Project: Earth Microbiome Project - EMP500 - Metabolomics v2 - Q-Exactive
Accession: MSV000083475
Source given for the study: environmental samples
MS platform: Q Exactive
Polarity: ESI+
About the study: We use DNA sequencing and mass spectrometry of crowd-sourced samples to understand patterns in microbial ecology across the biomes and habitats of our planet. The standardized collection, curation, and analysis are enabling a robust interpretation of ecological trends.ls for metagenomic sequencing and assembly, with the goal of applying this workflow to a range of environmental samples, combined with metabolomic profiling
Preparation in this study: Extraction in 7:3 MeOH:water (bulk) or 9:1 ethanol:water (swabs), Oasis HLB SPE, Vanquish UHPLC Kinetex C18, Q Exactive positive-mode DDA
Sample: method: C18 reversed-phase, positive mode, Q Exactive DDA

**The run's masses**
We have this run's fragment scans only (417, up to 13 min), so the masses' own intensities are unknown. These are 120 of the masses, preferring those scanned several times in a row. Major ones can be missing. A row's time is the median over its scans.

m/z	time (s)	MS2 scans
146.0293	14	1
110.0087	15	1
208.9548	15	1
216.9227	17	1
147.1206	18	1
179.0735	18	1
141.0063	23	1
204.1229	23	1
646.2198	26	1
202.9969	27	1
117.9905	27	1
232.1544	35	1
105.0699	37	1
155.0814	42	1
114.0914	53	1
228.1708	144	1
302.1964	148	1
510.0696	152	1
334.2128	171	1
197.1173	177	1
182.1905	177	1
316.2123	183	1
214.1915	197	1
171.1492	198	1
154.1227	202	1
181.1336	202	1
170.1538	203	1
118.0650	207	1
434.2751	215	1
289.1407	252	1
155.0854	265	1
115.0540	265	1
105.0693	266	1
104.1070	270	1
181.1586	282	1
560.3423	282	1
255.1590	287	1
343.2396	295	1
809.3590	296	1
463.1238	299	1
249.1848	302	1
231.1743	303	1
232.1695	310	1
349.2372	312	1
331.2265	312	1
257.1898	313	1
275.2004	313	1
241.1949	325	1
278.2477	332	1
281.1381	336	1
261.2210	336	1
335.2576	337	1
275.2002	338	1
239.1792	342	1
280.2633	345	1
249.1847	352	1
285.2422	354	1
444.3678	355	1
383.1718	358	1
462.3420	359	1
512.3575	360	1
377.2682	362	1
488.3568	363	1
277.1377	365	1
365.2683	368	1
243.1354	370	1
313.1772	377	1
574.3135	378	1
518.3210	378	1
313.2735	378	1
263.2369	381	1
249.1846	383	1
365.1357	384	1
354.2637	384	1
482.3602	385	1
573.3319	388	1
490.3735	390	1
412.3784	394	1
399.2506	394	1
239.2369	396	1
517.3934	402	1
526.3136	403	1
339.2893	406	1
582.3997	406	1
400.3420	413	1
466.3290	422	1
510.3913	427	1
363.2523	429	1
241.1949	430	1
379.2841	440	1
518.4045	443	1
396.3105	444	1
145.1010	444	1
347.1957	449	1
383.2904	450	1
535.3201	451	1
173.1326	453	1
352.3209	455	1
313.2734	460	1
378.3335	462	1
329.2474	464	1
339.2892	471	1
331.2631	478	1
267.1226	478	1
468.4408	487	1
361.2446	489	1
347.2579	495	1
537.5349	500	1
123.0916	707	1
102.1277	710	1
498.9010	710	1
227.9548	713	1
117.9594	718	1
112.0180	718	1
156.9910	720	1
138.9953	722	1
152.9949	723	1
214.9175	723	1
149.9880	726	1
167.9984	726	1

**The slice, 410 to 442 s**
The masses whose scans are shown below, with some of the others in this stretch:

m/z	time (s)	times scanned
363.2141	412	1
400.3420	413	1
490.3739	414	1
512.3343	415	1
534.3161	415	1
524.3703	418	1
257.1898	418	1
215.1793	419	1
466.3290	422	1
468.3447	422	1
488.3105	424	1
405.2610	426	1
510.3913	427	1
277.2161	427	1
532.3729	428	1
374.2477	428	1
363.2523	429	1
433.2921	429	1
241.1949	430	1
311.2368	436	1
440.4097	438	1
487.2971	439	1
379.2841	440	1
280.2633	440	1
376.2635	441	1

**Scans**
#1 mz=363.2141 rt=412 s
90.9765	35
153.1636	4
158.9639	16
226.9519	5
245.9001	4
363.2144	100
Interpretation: Best ion formula, uncertain: C19H32NaO5+. A better scan would help confirm this.

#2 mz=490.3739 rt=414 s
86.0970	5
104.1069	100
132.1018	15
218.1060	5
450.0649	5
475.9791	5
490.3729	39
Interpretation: Likely LDGCC 16:0, CCCCCCCCCCCCCCCC(=O)OCC(O)COC(OCC[N+](C)(C)C)C(=O)[O-] or a close isomer (C26H51NO7, [M+H]+).

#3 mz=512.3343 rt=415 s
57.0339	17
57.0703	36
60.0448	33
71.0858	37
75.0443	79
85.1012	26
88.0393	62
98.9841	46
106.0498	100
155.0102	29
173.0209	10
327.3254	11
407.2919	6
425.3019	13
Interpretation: Likely the lipid LPS O-18:0 (C24H50NO8P, [M+H]+).

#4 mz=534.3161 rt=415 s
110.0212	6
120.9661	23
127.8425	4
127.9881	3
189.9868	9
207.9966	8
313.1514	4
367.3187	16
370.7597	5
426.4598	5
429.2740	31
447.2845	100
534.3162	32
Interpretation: Elutes with scan 3, and the two masses fit one molecule, C24H50NO8P, as [M+H]+ there and [M+Na]+ here. Likely the lipid LPS O-18:0 (C24H50NO8P, [M+Na]+).

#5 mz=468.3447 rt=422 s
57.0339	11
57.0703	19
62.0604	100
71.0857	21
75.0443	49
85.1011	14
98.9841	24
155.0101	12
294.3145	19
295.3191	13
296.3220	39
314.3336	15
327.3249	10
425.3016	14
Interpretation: Precursor loses C2H8NO4P to 327.3249. A weak lead: LPE O-18:0, C23H50NO6P, [M+H]+.

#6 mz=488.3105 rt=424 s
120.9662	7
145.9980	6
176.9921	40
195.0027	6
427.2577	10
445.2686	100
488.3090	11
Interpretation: Likely the lipid LPE O-18:1 (C23H48NO6P, [M+Na]+).

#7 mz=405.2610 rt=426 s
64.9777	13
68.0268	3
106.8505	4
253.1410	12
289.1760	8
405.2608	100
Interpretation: Best ion formula, uncertain: C22H38NaO5+.

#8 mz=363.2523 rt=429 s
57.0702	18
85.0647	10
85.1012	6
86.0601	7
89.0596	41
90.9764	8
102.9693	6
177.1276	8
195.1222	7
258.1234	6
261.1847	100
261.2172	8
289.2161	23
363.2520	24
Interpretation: Best ion formula, uncertain: C22H35O4+.

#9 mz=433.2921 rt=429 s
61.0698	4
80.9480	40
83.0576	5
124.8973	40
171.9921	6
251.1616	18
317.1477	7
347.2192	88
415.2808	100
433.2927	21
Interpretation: Precursor loses H2O to 415.2808. Ion C24H42NaO5+, likely [M+Na]+ of C24H42O5; structure open.

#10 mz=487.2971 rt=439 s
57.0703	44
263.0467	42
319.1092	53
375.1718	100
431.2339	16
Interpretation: Precursor loses C4H8 to 431.2339. Tentatively CC(C)(C)c1cc2c(c(C(C)(C)C)c1)OP(=O)(O)Oc1c(cc(C(C)(C)C)cc1C(C)(C)C)C2 (C29H43O4P, [M+H]+).
Ranked candidates for C29H43O4P [M+H]+:
- 0.53 CC(C)(C)c1cc2c(c(C(C)(C)C)c1)OP(=O)(O)Oc1c(cc(C(C)(C)C)cc1C(C)(C)C)C2
- 0.04 CC(C)(C)c1ccc2c(C(C)(C)C)c1Cc1c(C(C)(C)C)ccc(c1C(C)(C)C)OP(=O)(O)O2
- 0.04 COP1(=O)Oc2c(cc(C(C)(C)C)cc2C(C)(C)C)-c2cc(C(C)(C)C)cc(C(C)(C)C)c2O1
- 0.04 CC(C)(C)c1cc2c(c(C(C)(C)C)c1)Cc1c(cc(C(C)(C)C)cc1C(C)(C)C)OP(=O)(O)O2
- 0.35 something else

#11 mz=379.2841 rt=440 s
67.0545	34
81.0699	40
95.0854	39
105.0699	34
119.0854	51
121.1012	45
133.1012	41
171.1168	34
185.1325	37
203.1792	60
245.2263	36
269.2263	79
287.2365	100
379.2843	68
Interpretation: Ion C23H39O4+, likely [M+H]+ of C23H38O4; structure open. Class: Glycerolipids.

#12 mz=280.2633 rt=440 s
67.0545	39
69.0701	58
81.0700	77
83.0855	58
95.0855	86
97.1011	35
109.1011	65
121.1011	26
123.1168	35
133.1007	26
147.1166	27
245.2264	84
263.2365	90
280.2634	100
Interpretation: Precursor loses NH3 to 263.2365, H2O + NH3 to 245.2264. A weak lead: FA 18:2 amide, C18H33NO, [M+H]+.

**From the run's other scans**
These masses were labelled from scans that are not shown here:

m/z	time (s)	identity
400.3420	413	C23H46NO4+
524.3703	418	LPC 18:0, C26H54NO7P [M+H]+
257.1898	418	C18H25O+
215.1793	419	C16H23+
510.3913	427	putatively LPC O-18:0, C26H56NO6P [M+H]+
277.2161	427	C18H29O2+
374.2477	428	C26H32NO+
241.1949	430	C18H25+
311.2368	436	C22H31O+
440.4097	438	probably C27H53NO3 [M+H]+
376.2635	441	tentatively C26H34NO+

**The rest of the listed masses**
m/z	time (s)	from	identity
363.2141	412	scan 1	tentatively C19H32NaO5+
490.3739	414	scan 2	likely LDGCC 16:0 or an isomer, C26H51NO7 [M+H]+
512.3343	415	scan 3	likely LPS O-18:0, C24H50NO8P [M+H]+
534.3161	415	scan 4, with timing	probably [M+Na]+ of the molecule that gives 512.3343 (likely LPS O-18:0)
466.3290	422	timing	probably [M+H]+ of the molecule that gives 488.3105 (likely LPE O-18:1)
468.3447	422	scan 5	tentatively LPE O-18:0, C23H50NO6P [M+H]+
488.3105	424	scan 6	likely LPE O-18:1, C23H48NO6P [M+Na]+
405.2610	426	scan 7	tentatively C22H38NaO5+
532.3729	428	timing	probably [M+Na]+ of the molecule that gives 510.3913 (putatively LPC O-18:0)
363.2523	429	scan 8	tentatively C22H35O4+
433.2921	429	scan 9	probably C24H42O5 [M+Na]+
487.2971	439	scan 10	tentatively CC(C)(C)c1cc2c(c(C(C)(C)C)c1)OP(=O)(O)Oc1c(cc(C(C)(C)C)cc1C(C)(C)C)C2, C29H43O4P [M+H]+, usually a lab contaminant
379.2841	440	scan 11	probably C23H38O4 [M+H]+
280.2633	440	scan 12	tentatively FA 18:2 amide, C18H33NO [M+H]+

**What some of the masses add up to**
- At 415 s, 2 masses probably come from one molecule, likely LPS O-18:0 (C24H50NO8P): 512.3343 [M+H]+ and 534.3161 [M+Na]+.
- At 424 s, 2 masses probably come from one molecule, likely LPE O-18:1 (C23H48NO6P): 488.3105 [M+Na]+ and 466.3290 [M+H]+.
- At 427 s, 2 masses probably come from one molecule, putatively LPC O-18:0 (C26H56NO6P): 510.3913 [M+H]+ and 532.3729 [M+Na]+.